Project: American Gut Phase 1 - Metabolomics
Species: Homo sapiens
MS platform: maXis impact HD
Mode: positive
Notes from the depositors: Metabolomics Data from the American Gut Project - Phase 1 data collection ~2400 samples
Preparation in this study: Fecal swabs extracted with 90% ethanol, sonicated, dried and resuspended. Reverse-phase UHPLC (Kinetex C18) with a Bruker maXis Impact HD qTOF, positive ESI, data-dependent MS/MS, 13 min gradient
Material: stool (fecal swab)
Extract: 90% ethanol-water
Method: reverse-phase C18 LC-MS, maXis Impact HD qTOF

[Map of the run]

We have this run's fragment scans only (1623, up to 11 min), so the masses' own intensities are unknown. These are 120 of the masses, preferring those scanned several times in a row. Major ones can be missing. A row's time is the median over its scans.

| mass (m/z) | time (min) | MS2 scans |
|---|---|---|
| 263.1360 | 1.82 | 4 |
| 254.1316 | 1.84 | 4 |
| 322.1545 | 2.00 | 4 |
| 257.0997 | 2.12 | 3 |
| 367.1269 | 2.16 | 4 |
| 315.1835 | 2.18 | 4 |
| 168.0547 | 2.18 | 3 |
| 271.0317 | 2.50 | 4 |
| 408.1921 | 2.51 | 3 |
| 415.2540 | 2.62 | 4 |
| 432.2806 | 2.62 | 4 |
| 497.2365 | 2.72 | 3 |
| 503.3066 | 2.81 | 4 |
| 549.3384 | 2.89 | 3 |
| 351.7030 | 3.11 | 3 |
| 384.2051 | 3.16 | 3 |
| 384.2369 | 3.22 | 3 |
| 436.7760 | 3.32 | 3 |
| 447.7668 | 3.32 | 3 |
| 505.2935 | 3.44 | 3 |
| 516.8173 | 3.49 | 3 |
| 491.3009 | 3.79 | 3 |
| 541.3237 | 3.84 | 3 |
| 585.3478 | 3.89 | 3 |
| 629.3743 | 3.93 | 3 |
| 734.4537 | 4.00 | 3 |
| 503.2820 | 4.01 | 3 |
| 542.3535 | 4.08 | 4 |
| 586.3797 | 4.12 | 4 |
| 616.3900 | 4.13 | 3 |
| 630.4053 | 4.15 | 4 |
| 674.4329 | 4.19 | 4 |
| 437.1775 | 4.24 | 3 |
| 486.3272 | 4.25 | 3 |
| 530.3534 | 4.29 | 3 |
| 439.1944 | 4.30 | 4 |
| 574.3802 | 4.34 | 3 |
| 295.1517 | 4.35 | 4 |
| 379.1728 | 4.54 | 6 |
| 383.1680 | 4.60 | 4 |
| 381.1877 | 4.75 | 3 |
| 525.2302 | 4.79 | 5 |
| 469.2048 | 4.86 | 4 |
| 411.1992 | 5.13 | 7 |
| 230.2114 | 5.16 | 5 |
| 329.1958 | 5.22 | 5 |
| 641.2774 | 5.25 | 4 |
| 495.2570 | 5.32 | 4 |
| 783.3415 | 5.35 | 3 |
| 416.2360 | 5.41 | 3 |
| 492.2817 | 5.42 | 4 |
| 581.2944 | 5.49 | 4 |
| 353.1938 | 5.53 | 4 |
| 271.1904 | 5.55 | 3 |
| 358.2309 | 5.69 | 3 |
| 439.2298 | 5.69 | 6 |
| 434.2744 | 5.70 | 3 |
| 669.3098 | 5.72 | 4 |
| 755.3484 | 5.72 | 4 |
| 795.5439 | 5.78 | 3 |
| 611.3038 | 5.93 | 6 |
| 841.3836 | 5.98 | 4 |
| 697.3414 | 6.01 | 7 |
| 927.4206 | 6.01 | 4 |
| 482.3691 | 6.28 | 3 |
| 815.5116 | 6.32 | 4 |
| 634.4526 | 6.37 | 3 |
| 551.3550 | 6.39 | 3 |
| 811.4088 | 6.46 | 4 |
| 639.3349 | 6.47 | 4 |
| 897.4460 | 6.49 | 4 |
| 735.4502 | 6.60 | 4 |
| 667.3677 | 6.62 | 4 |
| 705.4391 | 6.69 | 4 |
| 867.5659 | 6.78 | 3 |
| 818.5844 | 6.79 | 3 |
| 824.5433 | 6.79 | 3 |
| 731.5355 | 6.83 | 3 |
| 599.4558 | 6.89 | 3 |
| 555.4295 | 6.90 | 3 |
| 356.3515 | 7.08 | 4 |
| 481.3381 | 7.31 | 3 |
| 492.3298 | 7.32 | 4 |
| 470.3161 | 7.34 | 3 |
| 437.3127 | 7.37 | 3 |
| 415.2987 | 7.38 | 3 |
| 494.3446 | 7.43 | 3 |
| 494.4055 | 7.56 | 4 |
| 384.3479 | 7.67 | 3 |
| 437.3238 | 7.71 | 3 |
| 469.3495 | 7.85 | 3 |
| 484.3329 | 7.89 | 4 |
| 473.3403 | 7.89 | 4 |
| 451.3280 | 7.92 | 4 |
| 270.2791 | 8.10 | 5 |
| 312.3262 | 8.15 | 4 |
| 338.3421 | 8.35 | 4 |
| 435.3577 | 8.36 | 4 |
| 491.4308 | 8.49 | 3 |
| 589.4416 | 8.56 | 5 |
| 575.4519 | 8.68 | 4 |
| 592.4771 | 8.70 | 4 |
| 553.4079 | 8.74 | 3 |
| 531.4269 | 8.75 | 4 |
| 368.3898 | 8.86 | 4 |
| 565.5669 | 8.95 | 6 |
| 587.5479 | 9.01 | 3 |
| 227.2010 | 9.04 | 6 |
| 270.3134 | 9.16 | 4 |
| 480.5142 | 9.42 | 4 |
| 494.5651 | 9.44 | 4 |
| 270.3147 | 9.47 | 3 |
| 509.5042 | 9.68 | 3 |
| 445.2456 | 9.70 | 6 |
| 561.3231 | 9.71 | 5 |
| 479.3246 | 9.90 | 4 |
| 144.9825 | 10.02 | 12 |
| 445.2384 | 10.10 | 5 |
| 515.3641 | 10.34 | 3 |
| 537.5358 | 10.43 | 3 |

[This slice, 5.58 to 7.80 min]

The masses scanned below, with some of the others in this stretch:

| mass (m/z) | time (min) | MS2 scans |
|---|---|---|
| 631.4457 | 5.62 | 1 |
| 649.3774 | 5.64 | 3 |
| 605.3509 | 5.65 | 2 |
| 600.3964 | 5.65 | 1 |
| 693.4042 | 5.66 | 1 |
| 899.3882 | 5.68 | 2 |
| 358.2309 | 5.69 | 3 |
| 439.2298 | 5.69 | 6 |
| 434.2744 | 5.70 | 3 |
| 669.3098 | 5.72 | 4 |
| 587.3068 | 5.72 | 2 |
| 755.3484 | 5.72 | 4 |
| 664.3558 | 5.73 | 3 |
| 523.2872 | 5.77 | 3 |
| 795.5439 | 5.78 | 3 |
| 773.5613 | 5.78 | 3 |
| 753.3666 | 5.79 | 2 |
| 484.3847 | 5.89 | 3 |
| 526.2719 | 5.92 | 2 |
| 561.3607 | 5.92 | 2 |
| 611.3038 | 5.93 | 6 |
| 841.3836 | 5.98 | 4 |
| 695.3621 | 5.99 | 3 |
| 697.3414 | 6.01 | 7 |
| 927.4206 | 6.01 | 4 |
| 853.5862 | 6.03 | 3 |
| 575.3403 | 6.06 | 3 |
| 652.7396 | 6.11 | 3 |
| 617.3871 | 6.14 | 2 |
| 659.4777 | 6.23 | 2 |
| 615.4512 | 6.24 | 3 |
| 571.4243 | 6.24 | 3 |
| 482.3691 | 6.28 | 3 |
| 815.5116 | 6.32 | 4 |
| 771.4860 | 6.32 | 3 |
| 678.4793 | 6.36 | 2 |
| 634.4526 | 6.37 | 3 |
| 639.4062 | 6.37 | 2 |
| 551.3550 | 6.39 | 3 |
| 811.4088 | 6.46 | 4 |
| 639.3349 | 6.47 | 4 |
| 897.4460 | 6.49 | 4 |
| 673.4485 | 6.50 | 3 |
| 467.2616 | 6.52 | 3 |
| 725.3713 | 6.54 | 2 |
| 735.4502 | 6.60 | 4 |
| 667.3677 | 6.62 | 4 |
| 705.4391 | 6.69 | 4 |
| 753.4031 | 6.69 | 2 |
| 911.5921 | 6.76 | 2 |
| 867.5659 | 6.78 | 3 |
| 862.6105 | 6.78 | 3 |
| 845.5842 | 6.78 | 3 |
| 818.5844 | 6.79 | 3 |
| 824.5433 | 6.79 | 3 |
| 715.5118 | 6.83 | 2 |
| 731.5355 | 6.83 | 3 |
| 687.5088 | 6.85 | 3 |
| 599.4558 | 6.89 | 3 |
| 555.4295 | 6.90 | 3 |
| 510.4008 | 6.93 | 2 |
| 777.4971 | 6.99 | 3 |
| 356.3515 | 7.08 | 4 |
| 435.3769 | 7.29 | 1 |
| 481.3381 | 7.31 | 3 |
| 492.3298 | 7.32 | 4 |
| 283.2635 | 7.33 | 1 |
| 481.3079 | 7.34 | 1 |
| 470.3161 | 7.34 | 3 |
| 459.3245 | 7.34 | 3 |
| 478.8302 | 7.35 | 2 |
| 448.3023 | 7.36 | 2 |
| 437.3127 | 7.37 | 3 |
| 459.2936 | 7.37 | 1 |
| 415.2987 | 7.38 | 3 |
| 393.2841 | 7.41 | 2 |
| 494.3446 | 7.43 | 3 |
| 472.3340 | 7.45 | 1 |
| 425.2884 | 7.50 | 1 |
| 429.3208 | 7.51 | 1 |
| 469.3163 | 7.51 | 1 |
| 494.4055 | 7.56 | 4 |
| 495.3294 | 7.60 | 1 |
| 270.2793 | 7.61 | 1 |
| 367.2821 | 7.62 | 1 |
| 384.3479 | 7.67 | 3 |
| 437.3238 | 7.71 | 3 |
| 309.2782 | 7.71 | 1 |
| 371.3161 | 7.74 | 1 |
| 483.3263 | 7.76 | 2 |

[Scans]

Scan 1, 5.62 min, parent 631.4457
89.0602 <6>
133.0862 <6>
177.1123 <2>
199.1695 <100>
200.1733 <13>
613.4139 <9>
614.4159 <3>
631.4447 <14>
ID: Small ions: 89.0602 C4H9O2+. Tentative formulas, best first: C40H59N2O4+ 0.41.

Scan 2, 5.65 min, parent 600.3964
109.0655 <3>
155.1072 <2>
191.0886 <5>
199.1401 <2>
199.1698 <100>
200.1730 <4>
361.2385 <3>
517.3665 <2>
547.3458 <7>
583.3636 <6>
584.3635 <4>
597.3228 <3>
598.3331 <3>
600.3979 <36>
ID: Tentatively CCCCCCCCCC(=O)OCCOCCOCCOCCOCCOCCOCCOCCOCC(=O)O (C28H54O12, [M+NH4]+). A better scan would help confirm this.
Peaks: 600.3979 precursor; 547.3458 C28H51O10+ (loss of 2 H2O + NH3); 199.1698 C12H23O2+
Candidates for C28H54O12 [M+NH4]+, with the chance of each: CCCCCCCCCC(=O)OCCOCCOCCOCCOCCOCCOCCOCCOCC(=O)O (0.65); none of these (0.35)

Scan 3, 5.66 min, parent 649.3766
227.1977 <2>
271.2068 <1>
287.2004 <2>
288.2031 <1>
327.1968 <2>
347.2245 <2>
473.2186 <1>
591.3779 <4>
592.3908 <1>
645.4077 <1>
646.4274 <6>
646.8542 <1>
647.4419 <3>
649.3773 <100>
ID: Best ion formula, uncertain: C30H58NaO13+. A better scan would help confirm this.

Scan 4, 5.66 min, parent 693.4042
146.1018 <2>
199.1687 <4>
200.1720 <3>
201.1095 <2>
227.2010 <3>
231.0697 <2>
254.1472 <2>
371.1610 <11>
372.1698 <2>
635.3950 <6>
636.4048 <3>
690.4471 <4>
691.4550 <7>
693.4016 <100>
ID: Best ion formula, uncertain: C32H62NaO14+. Another ion of the same compound would help confirm this.

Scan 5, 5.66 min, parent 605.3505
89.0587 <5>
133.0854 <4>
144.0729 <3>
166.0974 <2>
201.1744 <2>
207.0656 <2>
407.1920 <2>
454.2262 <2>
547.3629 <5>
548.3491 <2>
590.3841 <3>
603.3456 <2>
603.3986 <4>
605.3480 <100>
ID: Elutes with scan 2, and the two masses fit one molecule, C28H54O12, as [M+NH4]+ there and [M+Na]+ here. That would make the ion C28H54NaO12+.

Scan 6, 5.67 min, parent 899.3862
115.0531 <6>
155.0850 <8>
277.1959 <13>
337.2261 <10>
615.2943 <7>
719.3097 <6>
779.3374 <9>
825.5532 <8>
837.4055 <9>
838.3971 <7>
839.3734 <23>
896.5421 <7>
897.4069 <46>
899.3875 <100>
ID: Best ion formula, uncertain: C41H64NaO20+. A better scan would help confirm this.

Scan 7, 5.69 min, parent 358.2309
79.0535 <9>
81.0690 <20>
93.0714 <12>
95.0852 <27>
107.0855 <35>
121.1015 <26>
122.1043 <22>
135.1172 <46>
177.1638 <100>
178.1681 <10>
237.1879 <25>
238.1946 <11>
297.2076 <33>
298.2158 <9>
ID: Small ions: 135.1172 C10H15+, 121.1015 C9H13+, 107.0855 C8H11+, 95.0852 C7H11+, 81.0690 C6H9+, 79.0535 C6H7+.

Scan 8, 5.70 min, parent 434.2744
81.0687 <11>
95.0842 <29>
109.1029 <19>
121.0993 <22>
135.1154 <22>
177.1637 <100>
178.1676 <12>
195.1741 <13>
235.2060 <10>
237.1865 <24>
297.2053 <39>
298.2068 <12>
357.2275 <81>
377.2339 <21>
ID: Ion formula C21H40NO8+; adduct and structure open. A better scan would help confirm this.
Peaks: 357.2275 C19H33O6+ (loss of C2H7NO2); 297.2053 C17H29O4+; 235.2060 C16H27O+; 195.1741 C13H23O+; 177.1637 C13H21+; 81.0687 C6H9+

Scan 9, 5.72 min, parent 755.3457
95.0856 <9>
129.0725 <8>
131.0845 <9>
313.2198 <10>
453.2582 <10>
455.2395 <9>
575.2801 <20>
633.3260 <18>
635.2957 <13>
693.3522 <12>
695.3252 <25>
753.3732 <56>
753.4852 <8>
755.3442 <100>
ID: Best ion formula, uncertain: C35H56NaO16+. Another ion of the same compound would help confirm this.
Peaks: 755.3442 precursor; 575.2801 C29H44NaO10+; 455.2395 C25H36NaO6+; 453.2582 C26H38NaO5+; 131.0845 C10H11+; 95.0856 C7H11+

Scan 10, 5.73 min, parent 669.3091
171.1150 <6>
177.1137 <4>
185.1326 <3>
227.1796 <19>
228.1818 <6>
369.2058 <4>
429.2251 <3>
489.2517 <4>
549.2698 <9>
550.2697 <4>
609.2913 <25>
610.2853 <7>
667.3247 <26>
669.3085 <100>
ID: Best ion formula, uncertain: C31H50NaO14+.
Peaks: 669.3085 precursor; 609.2913 C31H45O12+; 549.2698 C29H41O10+; 489.2517 C20H41O13+; 429.2251 C23H34NaO6+; 227.1796 C17H23+; 185.1326 C14H17+

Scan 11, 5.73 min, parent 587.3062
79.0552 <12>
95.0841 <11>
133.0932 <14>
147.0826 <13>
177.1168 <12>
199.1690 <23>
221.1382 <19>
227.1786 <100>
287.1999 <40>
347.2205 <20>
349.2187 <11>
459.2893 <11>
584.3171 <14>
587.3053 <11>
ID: Best ion formula, uncertain: C29H47O12+. A better scan would help confirm this.
Peaks: 587.3053 precursor; 347.2205 C21H31O4+; 287.1999 C19H27O2+; 227.1786 C17H23+; 221.1382 C10H21O5+; 199.1690 C12H23O2+

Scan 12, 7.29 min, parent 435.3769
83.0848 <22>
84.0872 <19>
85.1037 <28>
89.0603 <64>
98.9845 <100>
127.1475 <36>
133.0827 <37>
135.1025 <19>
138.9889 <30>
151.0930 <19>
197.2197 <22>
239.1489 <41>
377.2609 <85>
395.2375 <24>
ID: Small ions: 127.1475 C9H19+, 89.0603 C4H9O2+, 83.0848 C6H11+.

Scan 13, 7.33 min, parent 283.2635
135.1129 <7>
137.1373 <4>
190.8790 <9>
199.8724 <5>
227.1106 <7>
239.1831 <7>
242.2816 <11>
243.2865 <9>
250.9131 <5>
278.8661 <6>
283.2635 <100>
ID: Ion formula C18H35O2+; adduct and structure open. A better scan would help confirm this.

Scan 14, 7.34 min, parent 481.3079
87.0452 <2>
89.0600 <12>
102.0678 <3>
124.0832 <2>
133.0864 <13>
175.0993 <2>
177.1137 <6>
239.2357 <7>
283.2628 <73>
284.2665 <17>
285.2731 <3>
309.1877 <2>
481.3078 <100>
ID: Small ions: 89.0600 C4H9O2+.

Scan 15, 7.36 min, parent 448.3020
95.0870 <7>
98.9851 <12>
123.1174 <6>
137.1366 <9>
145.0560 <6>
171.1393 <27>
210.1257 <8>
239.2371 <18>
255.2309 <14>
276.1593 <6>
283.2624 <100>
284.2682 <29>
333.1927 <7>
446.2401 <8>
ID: Small ions: 123.1174 C9H15+.

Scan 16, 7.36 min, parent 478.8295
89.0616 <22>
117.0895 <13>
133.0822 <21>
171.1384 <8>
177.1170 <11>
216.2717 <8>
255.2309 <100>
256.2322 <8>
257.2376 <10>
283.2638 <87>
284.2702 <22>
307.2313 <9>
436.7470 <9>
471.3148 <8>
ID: Small ions: 171.1384 C10H19O2+.

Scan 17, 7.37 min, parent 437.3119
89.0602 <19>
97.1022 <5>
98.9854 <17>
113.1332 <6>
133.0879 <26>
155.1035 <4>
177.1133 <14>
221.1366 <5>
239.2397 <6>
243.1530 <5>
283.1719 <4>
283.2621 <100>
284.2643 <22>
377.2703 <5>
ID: Best ion formula, uncertain: C22H45O8+. A better scan would help confirm this.
Peaks: 283.2621 C18H35O2+; 221.1366 C10H21O5+; 113.1332 C8H17+; 89.0602 C4H9O2+

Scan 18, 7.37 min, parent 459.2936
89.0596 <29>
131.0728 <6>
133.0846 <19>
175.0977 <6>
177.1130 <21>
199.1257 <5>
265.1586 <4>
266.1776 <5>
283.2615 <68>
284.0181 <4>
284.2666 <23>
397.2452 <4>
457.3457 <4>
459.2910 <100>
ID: Mass differences fit C6H8O6 to 283.2615. Small ions: 89.0596 C4H9O2+.

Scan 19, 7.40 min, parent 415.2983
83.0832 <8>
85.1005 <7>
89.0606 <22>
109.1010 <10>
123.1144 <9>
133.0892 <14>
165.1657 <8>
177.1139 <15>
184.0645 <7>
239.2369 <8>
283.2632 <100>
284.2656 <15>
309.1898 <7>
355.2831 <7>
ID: Small ions: 109.1010 C8H13+, 85.1005 C6H13+.

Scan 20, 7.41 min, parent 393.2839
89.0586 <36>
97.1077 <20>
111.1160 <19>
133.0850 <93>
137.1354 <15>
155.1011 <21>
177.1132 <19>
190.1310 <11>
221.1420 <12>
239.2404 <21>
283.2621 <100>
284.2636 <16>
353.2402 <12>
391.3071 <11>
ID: Small ions: 111.1160 C8H15+, 89.0586 C4H9O2+. Tentative formulas, best first: C20H41O7+ 0.35.

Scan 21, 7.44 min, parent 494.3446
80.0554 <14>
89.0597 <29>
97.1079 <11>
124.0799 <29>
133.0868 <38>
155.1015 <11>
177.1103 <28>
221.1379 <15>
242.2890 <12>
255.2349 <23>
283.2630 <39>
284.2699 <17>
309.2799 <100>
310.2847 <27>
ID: Best ion formula, uncertain: C28H48NO6+. A better scan would help confirm this.
Peaks: 309.2799 C20H37O2+; 283.2630 C18H35O2+

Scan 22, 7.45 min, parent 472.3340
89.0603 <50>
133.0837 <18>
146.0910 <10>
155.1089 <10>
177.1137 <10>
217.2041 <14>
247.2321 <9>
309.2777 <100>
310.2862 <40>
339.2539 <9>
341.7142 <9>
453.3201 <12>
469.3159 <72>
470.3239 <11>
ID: Small ions: 89.0603 C4H9O2+.

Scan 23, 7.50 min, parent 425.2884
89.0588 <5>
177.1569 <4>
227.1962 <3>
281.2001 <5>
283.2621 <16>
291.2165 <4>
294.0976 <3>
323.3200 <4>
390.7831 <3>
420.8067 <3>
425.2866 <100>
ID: Best ion formula, uncertain: C22H42NaO6+. A better scan would help confirm this.

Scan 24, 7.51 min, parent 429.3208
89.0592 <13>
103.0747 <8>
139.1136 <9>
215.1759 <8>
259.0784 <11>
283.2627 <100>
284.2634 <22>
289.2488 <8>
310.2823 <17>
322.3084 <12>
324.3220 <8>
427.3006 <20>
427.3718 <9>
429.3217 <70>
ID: Best ion formula, uncertain: C24H45O6+. A better scan would help confirm this.
Peaks: 429.3217 precursor; 283.2627 C18H35O2+; 103.0747 C5H11O2+

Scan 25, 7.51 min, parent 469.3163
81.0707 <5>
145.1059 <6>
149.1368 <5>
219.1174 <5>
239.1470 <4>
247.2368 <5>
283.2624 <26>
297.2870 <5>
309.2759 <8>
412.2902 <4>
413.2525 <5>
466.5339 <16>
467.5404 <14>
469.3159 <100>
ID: Mass differences fit C4H8 to 413.2525. Small ions: 81.0707 C6H9+.

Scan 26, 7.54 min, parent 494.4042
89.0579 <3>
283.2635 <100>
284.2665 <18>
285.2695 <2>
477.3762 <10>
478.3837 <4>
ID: Ion formula C26H56NO7+; adduct and structure open. Some main peaks are unassigned, so the spectrum may be mixed.

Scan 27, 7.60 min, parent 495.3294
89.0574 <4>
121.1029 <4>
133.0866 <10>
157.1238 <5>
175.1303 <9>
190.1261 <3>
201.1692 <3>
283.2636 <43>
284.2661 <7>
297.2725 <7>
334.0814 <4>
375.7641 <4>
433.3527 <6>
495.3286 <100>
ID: Best ion formula, uncertain: C28H47O7+. A better scan would help confirm this.
Peaks: 495.3286 precursor; 283.2636 C18H35O2+

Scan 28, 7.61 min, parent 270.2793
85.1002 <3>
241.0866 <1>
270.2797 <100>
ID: Ion formula C17H36NO+; adduct and structure open. A better scan would help confirm this.
Peaks: 270.2797 precursor; 85.1002 C6H13+

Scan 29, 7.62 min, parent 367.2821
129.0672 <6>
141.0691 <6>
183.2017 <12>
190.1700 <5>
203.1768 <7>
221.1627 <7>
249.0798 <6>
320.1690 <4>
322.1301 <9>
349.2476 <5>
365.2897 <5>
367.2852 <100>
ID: Best ion formula, uncertain: C22H39O4+. A better scan would help confirm this.

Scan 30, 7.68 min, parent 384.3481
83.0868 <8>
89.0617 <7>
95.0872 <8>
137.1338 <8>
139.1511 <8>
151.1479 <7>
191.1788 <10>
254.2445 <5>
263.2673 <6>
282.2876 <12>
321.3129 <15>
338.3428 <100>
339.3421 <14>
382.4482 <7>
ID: Ion C23H46NO3+, likely [M+H]+ of C23H45NO3; structure open.
Peaks: 338.3428 C22H44NO+ (loss of CH2O2); 321.3129 C22H41O+ (loss of CH5NO2); 191.1788 C14H23+; 151.1479 C11H19+

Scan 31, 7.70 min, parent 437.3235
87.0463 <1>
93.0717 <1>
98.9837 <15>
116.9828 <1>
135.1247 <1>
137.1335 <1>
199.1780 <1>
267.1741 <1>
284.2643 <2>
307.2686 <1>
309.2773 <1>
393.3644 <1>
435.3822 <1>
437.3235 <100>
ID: Best ion formula, uncertain: C24H46NaO5+. Another ion of the same compound would help confirm this.

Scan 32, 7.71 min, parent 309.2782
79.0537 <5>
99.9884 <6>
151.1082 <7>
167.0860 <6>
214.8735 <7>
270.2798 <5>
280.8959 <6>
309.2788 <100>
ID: Best ion formula, uncertain: C20H37O2+.

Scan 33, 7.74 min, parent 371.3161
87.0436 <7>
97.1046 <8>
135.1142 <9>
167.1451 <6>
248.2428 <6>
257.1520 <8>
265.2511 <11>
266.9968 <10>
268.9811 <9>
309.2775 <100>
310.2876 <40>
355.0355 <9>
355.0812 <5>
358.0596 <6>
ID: Best ion formula, uncertain: C22H43O4+.
Peaks: 309.2775 C20H37O2+ (loss of C2H6O2); 265.2511 C18H33O+; 87.0436 C4H7O2+

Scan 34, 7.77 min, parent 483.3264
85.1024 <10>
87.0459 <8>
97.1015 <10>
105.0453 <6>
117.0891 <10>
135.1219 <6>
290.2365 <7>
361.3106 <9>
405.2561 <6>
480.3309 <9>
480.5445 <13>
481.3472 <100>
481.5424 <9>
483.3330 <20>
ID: Small ions: 97.1015 C7H13+.

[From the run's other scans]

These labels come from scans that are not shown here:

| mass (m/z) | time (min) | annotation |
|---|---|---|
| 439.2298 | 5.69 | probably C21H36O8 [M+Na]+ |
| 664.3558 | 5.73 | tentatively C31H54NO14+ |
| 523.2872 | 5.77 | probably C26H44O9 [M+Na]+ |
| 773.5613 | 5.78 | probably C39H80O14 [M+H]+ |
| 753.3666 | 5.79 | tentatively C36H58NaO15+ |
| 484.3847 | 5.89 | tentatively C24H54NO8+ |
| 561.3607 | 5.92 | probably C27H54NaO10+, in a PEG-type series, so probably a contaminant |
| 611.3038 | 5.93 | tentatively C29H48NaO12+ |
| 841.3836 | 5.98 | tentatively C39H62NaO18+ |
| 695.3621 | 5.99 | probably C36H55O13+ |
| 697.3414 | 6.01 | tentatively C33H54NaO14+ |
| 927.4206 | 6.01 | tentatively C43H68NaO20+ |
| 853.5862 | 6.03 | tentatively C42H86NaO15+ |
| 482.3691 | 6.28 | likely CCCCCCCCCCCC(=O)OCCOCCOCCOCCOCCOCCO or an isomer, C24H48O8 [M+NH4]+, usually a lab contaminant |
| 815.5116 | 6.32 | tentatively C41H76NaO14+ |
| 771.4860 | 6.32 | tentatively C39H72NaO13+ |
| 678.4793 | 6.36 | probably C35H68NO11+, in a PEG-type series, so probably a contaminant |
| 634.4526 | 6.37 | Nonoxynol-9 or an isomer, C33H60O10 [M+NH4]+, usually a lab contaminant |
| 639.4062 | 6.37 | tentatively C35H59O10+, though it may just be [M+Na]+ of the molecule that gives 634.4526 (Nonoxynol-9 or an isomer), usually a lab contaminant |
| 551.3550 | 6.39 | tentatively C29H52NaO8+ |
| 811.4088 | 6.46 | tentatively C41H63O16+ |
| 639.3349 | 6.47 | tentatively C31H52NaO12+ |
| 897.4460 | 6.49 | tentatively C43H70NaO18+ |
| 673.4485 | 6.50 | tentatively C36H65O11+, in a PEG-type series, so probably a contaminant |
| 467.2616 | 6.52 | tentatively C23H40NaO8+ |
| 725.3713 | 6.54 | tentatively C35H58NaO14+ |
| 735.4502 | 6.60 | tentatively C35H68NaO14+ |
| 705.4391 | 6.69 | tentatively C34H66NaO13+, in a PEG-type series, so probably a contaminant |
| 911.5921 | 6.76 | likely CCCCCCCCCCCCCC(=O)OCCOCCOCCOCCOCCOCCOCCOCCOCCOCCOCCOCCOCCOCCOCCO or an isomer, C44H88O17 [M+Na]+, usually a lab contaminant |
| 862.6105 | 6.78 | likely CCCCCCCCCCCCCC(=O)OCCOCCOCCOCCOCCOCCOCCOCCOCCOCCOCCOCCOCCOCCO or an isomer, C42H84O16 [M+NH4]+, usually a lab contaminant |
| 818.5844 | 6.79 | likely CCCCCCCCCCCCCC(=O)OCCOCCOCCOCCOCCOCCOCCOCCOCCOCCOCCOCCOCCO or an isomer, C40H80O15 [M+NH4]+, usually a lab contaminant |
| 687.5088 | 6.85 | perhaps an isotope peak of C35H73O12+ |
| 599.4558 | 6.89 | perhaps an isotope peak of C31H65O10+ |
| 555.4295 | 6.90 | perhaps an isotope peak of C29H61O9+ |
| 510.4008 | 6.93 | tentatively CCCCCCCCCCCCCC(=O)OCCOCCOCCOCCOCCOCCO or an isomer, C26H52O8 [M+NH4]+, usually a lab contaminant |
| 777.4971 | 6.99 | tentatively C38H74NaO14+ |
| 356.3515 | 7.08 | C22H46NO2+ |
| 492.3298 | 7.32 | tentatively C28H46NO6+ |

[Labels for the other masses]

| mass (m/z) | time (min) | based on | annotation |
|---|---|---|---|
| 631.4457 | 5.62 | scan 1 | no label |
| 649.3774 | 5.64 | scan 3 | tentatively C30H58NaO13+, in a PEG-type series, so probably a contaminant |
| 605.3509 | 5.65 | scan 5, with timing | probably [M+Na]+ of the molecule that gives 600.3964 (C28H54O12), usually a lab contaminant |
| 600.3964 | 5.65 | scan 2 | tentatively CCCCCCCCCC(=O)OCCOCCOCCOCCOCCOCCOCCOCCOCC(=O)O, C28H54O12 [M+NH4]+, usually a lab contaminant |
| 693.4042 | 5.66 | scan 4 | tentatively C32H62NaO14+, in a PEG-type series, so probably a contaminant |
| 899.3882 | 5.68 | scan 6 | tentatively C41H64NaO20+ |
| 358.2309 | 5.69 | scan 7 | no label |
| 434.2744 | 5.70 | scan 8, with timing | probably [M+NH4]+ of the molecule that gives 439.2298 (C21H36O8) |
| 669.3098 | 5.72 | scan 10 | tentatively C31H50NaO14+ |
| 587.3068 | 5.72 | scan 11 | tentatively C29H47O12+ |
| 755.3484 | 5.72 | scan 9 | tentatively C35H56NaO16+ |
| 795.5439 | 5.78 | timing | probably [M+Na]+ of the molecule that gives 773.5613 (C39H80O14) |
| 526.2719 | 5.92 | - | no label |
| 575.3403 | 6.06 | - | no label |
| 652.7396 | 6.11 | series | likely a PEG-type polymer or detergent, in a series 44.026 Da apart in neutral mass |
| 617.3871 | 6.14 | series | likely a PEG-type polymer or detergent, in a series 44.026 Da apart in neutral mass |
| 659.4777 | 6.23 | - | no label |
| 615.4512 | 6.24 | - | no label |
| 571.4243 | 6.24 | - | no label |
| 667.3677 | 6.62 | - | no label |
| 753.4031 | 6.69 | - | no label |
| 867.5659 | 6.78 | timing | probably [M+Na]+ of the molecule that gives 862.6105 (C42H84O16), usually a lab contaminant |
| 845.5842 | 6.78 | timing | probably [M+H]+ of the molecule that gives 862.6105 (C42H84O16), usually a lab contaminant |
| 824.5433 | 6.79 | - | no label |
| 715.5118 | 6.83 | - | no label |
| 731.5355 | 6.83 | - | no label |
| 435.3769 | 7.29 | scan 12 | no label |
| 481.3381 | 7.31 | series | likely a PEG-type polymer or detergent, in a series 44.026 Da apart in neutral mass |
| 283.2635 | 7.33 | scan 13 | probably C18H35O2+ |
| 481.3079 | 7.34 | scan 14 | no label |
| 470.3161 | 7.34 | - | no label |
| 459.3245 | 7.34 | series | likely a PEG-type polymer or detergent, in a series 44.026 Da apart in neutral mass |
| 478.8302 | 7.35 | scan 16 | no label |
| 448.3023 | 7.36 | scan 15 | no label |
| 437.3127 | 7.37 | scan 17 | tentatively C22H45O8+, in a PEG-type series, so probably a contaminant |
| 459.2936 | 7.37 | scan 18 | no label |
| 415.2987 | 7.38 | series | likely a PEG-type polymer or detergent, in a series 44.026 Da apart in neutral mass |
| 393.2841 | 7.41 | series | likely a PEG-type polymer or detergent, in a series 44.026 Da apart in neutral mass |
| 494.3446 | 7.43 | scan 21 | tentatively C28H48NO6+ |
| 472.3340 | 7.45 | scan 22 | no label |
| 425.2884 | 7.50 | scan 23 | tentatively C22H42NaO6+ |
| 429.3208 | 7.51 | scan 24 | tentatively C24H45O6+ |
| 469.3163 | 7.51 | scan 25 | no label |
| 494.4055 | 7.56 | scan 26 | probably C26H56NO7+ (the spectrum may be mixed) |
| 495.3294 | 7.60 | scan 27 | tentatively C28H47O7+ |
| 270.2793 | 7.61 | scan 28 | probably C17H36NO+ |
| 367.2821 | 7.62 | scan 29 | tentatively C22H39O4+ |
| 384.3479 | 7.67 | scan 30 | probably C23H45NO3 [M+H]+ |
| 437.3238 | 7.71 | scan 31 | tentatively C24H46NaO5+ |
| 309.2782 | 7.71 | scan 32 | tentatively C20H37O2+ |
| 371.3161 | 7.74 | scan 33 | tentatively C22H43O4+ |
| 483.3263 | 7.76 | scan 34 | no label |

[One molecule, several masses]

- At 5.65 min, 2 masses probably come from one molecule, tentatively CCCCCCCCCC(=O)OCCOCCOCCOCCOCCOCCOCCOCCOCC(=O)O (C28H54O12), usually a lab contaminant: 600.3964 [M+NH4]+ and 605.3509 [M+Na]+.
- At 5.69 min, 2 masses probably come from one molecule, C21H36O8: 439.2298 [M+Na]+ and 434.2744 [M+NH4]+.
- At 5.78 min, 2 masses probably come from one molecule, C39H80O14: 773.5613 [M+H]+ and 795.5439 [M+Na]+.
- At 6.78 min, 3 masses probably come from one molecule, likely CCCCCCCCCCCCCC(=O)OCCOCCOCCOCCOCCOCCOCCOCCOCCOCCOCCOCCOCCOCCO or an isomer (C42H84O16), usually a lab contaminant: 862.6105 [M+NH4]+, 845.5842 [M+H]+ and 867.5659 [M+Na]+.